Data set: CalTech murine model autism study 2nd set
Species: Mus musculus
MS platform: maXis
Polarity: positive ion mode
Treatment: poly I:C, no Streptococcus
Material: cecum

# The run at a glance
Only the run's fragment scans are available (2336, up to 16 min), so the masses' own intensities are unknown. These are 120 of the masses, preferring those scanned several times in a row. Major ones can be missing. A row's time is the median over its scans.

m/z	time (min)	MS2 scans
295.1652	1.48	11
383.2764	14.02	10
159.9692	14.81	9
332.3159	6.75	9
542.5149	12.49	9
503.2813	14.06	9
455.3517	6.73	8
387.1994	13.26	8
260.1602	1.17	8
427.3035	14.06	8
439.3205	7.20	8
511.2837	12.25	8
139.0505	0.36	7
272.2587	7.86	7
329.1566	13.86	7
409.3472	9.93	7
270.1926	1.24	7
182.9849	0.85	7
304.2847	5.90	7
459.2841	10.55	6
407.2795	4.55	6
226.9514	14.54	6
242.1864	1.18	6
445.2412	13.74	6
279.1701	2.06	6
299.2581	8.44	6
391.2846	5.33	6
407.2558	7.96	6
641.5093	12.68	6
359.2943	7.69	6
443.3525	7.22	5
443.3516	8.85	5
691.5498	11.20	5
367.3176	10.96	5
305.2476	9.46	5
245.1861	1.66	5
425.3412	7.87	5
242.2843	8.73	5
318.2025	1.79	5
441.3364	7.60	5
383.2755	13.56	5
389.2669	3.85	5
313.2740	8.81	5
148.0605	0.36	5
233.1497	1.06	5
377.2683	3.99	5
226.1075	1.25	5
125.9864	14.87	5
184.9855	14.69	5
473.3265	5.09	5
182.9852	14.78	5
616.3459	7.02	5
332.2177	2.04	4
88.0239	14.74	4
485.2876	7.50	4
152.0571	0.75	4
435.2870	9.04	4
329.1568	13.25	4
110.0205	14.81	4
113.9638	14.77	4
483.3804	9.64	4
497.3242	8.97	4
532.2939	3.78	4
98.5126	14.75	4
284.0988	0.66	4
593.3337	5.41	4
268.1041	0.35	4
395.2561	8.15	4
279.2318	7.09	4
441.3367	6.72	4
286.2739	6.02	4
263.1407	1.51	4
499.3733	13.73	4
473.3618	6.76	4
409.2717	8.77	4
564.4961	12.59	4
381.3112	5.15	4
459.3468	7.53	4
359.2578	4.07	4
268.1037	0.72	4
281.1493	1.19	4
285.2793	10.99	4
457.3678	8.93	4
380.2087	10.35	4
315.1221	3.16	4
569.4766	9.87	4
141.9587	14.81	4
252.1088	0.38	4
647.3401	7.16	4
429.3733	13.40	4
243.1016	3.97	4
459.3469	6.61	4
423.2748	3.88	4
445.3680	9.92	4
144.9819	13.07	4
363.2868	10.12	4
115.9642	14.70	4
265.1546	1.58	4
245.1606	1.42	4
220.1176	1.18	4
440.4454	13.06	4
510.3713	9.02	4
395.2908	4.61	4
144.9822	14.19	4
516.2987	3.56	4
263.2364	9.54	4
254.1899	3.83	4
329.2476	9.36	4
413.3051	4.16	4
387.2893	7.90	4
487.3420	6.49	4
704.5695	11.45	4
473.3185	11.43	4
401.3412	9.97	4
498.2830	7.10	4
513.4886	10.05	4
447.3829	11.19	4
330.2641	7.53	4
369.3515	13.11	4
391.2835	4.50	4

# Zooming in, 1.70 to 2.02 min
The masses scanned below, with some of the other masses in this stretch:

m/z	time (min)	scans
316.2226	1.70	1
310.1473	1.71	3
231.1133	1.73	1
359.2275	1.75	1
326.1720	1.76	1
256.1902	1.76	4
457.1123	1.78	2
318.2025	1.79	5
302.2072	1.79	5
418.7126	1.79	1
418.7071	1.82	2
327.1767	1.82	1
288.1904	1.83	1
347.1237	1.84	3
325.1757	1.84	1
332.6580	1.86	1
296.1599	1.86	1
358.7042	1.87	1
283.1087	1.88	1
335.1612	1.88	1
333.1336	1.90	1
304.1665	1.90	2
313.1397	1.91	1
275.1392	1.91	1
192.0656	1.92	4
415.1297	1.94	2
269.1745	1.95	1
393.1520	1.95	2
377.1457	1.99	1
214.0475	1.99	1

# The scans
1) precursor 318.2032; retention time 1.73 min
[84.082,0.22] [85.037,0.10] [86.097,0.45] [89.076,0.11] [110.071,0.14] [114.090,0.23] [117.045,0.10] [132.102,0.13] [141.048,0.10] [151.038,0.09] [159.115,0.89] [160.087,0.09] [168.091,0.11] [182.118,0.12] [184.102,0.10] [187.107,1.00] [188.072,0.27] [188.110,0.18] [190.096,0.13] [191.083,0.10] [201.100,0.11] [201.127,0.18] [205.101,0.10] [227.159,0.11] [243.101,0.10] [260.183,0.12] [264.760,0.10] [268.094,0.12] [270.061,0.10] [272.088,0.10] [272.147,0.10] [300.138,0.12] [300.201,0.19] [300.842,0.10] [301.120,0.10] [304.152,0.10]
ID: Tentative composition C14H28N3O5+. This scan alone may not settle the call.

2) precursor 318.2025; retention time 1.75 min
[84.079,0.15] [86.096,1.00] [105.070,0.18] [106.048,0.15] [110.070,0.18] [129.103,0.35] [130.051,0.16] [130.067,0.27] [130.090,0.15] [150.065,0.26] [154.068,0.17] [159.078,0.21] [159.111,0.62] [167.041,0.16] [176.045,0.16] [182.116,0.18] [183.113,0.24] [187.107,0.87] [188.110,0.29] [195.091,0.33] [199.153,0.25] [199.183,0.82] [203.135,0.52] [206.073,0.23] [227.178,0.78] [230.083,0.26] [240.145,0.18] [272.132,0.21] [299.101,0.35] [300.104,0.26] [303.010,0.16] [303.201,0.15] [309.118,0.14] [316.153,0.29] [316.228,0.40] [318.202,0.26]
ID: The ion is C14H28N3O5+. This scan alone may not settle the call. Some main peaks are unassigned, so the spectrum may be mixed.

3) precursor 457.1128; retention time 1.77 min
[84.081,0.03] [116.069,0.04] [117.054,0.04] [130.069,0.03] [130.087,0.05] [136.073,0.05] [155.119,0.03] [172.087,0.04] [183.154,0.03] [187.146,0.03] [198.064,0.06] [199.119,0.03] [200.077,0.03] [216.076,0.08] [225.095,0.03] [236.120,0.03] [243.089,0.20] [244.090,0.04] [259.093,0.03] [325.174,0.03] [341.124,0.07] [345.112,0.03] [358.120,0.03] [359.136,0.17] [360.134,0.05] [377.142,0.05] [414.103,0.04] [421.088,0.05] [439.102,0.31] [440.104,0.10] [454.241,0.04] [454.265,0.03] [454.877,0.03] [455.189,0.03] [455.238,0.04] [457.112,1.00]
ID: [M+H]+ of C17H21N4O9P; best candidate, uncertain: flavin mononucleotide, Cc1cc2nc3c(O)nc(=O)nc-3n(CC(O)C(O)C(O)COP(=O)(O)O)c2cc1C. Class: Pteridines and derivatives.
Annotated peaks:
  84.081 C5H10N+
  117.054 C5H9O3+
  130.087 C6H12NO2+
  172.087 C10H10N3+
  198.064 C4H13N3O4P+
  199.119 C8H15N4O2+
  216.076 C11H10N3O2+
  243.089 C10H16N2O3P+
  259.093 C10H15N2O6+
  345.112 C16H18N4O3P+
  359.136 C17H19N4O5+ loss of H3PO4
  439.102 C17H20N4O8P+ loss of H2O
  457.112 C17H22N4O9P+ precursor
Ranked candidates for C17H21N4O9P [M+H]+:
  58% flavin mononucleotide, Cc1cc2nc3c(O)nc(=O)nc-3n(CC(O)C(O)C(O)COP(=O)(O)O)c2cc1C
  6% Cc1ccc2c(nc3c(=O)[nH]c(=O)nc-3n2CC(O)C(O)C(O)COP(=O)(O)O)c1C
  4% Cc1cc2nc3c(=O)[nH]c(=O)nc-3n(CC(O)C(O)C(CO)OP(=O)(O)O)c2cc1C
  32% not listed

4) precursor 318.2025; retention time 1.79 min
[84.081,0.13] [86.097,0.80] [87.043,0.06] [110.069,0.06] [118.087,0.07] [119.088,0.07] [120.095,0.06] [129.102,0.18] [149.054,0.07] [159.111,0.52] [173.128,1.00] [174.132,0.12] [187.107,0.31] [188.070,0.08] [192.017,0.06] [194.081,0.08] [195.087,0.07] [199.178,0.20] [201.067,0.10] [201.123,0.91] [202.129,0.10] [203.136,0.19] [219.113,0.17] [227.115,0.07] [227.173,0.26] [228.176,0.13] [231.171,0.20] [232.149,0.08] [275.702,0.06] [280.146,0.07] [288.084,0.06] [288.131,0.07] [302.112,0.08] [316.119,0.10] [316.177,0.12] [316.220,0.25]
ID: C14H28N3O5+; most likely C14H27N3O5 as [M+H]+. No structure assigned. Class: Carboxylic acids and derivatives.
Annotated peaks:
  84.081 C5H10N+
  86.097 C5H12N+
  87.043 C4H7O2+
  129.102 C6H13N2O+
  173.128 C8H17N2O2+
  187.107 C8H15N2O3+
  201.123 C9H17N2O3+
  219.113 C12H15N2O2+
  231.171 C11H23N2O3+ loss of C3H5NO2

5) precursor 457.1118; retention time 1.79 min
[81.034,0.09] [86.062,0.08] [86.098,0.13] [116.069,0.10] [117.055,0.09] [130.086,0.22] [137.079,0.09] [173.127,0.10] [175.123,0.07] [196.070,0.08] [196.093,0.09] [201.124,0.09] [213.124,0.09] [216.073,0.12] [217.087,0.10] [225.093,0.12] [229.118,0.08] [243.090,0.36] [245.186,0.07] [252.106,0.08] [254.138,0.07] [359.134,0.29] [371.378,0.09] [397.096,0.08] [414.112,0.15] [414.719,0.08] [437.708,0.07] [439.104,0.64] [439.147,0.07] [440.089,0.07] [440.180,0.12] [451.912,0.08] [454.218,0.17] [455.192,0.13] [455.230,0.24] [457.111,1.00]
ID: The ion is C17H22N4O9P+.

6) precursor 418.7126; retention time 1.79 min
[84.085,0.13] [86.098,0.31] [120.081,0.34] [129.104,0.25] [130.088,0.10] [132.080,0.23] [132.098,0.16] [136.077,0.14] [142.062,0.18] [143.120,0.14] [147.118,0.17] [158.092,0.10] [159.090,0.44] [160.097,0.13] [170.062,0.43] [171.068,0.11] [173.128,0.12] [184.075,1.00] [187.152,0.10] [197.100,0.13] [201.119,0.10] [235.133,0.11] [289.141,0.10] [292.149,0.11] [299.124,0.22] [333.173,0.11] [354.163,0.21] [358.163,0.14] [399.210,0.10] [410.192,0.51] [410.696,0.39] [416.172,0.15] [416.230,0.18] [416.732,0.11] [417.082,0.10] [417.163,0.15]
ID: Fragments with one fitting formula: 160.097 C7H14NO3+, 158.092 C6H12N3O2+, 120.081 C8H10N+. Possible markers: 120.081 (phenylalanine immonium).

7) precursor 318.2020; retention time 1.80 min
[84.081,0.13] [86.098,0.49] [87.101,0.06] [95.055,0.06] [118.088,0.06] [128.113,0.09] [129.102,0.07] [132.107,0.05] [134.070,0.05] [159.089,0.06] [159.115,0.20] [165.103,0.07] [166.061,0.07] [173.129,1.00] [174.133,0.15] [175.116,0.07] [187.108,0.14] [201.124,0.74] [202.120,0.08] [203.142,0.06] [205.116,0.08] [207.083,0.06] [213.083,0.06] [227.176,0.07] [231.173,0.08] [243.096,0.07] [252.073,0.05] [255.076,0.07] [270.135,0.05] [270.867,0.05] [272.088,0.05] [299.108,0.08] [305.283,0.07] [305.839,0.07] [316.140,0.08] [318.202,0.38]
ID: C14H28N3O5+; most likely C14H27N3O5 as [M+H]+. No structure assigned. Class: Carboxylic acids and derivatives.
Annotated peaks:
  84.081 C5H10N+
  129.102 C6H13N2O+
  165.103 C9H13N2O+
  166.061 C7H8N3O2+
  173.129 C8H17N2O2+
  187.108 C8H15N2O3+
  201.124 C9H17N2O3+
  227.176 C12H23N2O2+ loss of C2H5NO3
  318.202 C14H28N3O5+ precursor
Ranked candidates for C14H27N3O5 [M+H]+:
  31% Ser-Ile-Val, CCC(C)C(NC(=O)C(N)CO)C(=O)NC(C(=O)O)C(C)C
  18% Ser-Leu-Val, CC(C)CC(NC(=O)C(N)CO)C(=O)NC(C(=O)O)C(C)C
  9% Leu-Ser-Val, CC(C)CC(N)C(=O)NC(CO)C(=O)NC(C(=O)O)C(C)C
  4% Ile-Ser-Val, CCC(C)C(N)C(=O)NC(CO)C(=O)NC(C(=O)O)C(C)C
  38% not listed

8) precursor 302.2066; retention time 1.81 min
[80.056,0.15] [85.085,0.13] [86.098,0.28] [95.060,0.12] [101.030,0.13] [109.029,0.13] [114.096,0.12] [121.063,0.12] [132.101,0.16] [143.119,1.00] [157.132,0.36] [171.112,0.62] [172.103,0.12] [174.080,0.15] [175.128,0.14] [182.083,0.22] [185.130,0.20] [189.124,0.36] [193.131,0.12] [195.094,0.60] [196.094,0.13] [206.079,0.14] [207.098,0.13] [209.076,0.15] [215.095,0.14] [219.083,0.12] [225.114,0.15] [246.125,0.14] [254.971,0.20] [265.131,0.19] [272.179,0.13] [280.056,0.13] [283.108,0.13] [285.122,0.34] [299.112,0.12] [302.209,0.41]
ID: The ion is C14H28N3O4+. This scan alone may not settle the call.

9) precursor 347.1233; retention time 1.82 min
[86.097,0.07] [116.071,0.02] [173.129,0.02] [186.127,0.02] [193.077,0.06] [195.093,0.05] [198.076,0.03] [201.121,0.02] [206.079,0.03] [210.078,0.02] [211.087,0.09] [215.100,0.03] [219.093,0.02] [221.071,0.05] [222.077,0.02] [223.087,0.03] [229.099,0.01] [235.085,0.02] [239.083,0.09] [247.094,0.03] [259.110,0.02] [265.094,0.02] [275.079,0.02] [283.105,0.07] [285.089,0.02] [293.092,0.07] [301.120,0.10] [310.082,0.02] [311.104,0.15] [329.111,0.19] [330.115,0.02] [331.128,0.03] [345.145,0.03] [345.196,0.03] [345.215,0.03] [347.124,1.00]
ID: C17H19N2O6+; most likely C17H18N2O6 as [M+H]+. No structure assigned.

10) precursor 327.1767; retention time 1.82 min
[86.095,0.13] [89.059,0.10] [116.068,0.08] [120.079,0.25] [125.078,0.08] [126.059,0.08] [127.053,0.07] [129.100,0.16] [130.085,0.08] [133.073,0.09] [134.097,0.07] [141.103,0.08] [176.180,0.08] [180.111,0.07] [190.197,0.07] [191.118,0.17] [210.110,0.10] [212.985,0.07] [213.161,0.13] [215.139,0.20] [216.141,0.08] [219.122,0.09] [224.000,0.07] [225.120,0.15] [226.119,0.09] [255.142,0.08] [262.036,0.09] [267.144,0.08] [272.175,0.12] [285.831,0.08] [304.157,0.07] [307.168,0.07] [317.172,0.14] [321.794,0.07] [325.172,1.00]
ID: Fragments with one fitting formula: 89.059 C4H9O2+.

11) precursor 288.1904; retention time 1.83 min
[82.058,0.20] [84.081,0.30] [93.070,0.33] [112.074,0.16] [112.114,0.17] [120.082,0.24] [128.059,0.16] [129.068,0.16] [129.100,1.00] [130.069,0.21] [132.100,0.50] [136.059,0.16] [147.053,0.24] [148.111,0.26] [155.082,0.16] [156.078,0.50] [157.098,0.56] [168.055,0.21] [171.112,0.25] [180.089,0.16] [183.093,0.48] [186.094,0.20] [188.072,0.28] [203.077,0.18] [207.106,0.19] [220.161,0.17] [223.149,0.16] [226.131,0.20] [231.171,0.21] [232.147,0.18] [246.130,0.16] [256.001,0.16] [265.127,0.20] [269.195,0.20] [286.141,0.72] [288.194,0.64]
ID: Fragments with one fitting formula: 93.070 C7H9+.

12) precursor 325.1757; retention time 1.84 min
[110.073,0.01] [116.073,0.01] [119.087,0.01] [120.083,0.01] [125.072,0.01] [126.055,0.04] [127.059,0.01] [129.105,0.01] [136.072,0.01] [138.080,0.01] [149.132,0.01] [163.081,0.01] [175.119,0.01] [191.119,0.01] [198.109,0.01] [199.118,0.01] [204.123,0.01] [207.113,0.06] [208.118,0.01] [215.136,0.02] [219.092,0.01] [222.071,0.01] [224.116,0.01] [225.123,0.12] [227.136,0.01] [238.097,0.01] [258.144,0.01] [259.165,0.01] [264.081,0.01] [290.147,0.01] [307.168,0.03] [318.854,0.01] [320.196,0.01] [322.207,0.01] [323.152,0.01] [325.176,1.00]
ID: Tentative composition C16H25N2O5+.
Annotated peaks:
  119.087 C9H11+
  125.072 C6H9N2O+
  126.055 C6H8NO2+
  149.132 C11H17+
  191.119 C11H15N2O+
  204.123 C9H18NO4+
  207.113 C11H15N2O2+
  225.123 C11H17N2O3+
  259.165 C12H23N2O4+ loss of C4H2O
  325.176 C16H25N2O5+ precursor
Ranked candidates for C16H24N2O5 [M+H]+:
  5% CC(C)(C)OC(=O)NC(CO)CNC(=O)OCc1ccccc1
  5% Z-DAP(BOC)-OL, CC(C)(C)OC(=O)NCC(CO)NC(=O)OCc1ccccc1
  90% not listed

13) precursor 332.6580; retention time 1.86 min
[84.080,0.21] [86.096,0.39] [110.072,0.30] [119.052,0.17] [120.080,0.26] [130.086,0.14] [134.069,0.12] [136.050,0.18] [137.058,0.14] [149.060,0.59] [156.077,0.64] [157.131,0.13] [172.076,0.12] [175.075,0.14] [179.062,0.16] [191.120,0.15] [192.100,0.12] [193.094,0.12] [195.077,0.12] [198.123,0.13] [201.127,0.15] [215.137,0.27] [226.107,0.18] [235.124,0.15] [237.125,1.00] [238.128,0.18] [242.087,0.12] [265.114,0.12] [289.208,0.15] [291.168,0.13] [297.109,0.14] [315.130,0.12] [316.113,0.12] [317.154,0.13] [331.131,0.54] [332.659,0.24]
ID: Fragments with one fitting formula: 130.086 C6H12NO2+, 110.072 C5H8N3+. Possible markers: 110.072 (histidine immonium).

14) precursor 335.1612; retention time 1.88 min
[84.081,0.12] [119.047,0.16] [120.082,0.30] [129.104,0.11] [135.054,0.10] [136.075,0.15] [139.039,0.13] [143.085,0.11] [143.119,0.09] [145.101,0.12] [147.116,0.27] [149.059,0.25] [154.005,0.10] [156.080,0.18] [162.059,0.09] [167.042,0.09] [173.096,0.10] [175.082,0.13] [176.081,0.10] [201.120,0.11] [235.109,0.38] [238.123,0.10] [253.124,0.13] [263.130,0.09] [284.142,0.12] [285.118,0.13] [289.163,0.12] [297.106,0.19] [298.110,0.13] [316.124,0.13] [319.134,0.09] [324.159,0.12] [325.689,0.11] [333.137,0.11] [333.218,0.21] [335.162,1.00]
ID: Fragments with one fitting formula: 139.039 C7H7O3+.

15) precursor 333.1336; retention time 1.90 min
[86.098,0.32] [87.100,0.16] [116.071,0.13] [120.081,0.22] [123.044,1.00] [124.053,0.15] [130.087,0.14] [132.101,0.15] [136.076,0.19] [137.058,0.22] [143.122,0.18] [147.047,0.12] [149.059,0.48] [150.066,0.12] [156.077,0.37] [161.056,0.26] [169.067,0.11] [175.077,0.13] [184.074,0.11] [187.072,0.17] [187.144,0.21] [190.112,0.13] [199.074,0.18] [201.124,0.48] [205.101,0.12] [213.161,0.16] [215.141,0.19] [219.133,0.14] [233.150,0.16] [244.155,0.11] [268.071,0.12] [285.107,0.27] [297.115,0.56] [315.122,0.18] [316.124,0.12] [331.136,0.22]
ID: Fragments with one fitting formula: 156.077 C6H10N3O2+, 136.076 C8H10NO+, 130.087 C6H12NO2+, 123.044 C7H7O2+, 120.081 C8H10N+, 116.071 C5H10NO2+. Possible markers: 136.076 (tyrosine immonium), 120.081 (phenylalanine immonium).

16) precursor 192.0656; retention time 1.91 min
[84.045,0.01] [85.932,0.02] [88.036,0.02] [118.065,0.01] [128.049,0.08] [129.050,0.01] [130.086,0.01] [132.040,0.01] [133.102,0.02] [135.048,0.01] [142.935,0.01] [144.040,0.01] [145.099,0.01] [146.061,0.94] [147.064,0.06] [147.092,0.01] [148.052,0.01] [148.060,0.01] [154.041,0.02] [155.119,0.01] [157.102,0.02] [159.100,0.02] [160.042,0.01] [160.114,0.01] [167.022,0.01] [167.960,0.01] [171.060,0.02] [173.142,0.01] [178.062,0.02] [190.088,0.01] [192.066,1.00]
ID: Likely (2-oxo-2,3-dihydro-1H-indol-3-yl)acetic acid, O=C(O)CC1C(O)=Nc2ccccc21 (C10H9NO3, [M+H]+). Class: Indoles and derivatives. This scan alone may not settle the call.
Annotated peaks:
  128.049 C9H6N+ loss of CH2O2 + H2O
  146.061 C9H8NO+ loss of CH2O2
  192.066 C10H10NO3+ precursor
Ranked candidates for C10H9NO3 [M+H]+:
  82% (2-oxo-2,3-dihydro-1H-indol-3-yl)acetic acid, O=C(O)CC1C(O)=Nc2ccccc21
  18% not listed

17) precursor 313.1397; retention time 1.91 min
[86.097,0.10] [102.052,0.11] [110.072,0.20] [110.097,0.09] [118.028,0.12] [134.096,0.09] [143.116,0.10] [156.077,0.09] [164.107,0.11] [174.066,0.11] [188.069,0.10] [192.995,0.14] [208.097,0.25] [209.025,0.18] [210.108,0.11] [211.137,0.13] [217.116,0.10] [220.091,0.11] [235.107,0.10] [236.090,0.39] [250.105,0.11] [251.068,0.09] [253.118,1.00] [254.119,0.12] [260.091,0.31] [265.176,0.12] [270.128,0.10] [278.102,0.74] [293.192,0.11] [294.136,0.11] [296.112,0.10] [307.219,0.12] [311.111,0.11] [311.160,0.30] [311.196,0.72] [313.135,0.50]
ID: Tentative composition C14H21N2O6+.

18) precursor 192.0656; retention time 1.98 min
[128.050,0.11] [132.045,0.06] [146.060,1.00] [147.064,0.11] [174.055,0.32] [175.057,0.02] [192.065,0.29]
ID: The ion is C10H10NO3+. Class: Indoles and derivatives.
Annotated peaks:
  128.050 C9H6N+ loss of CH2O2 + H2O
  132.045 C8H6NO+ loss of C2H4O2
  146.060 C9H8NO+ loss of CH2O2
  174.055 C10H8NO2+ loss of H2O
  192.065 C10H10NO3+ precursor

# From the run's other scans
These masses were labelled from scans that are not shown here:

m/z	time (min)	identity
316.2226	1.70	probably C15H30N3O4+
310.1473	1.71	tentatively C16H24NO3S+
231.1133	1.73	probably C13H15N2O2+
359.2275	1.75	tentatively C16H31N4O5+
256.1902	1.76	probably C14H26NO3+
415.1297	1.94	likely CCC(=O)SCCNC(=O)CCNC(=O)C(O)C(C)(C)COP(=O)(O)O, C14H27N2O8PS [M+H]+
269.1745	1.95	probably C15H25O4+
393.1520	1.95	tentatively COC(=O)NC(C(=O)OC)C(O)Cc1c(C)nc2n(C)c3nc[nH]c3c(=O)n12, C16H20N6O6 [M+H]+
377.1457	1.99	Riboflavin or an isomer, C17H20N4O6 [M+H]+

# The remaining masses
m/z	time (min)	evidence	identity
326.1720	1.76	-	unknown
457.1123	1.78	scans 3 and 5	tentatively flavin mononucleotide, C17H21N4O9P [M+H]+
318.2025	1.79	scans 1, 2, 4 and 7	probably C14H27N3O5 [M+H]+
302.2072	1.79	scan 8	probably C14H28N3O4+
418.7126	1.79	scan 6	unknown
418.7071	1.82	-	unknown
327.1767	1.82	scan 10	unknown
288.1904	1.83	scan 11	unknown
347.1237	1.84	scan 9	probably C17H18N2O6 [M+H]+
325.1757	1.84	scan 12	tentatively C16H25N2O5+
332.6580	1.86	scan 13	unknown
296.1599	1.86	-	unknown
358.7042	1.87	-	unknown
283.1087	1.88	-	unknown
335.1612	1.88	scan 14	unknown
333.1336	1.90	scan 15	unknown
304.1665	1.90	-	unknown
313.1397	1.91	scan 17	tentatively C14H21N2O6+
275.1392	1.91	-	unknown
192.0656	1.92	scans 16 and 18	likely (2-oxo-2,3-dihydro-1H-indol-3-yl)acetic acid, C10H9NO3 [M+H]+
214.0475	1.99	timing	probably [M+Na]+ of the molecule that gives 192.0656 (likely (2-oxo-2,3-dihydro-1H-indol-3-yl)acetic acid)

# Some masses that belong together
- At 1.92 min, 2 masses probably come from one molecule, likely (2-oxo-2,3-dihydro-1H-indol-3-yl)acetic acid (C10H9NO3): 192.0656 [M+H]+ and 214.0475 [M+Na]+.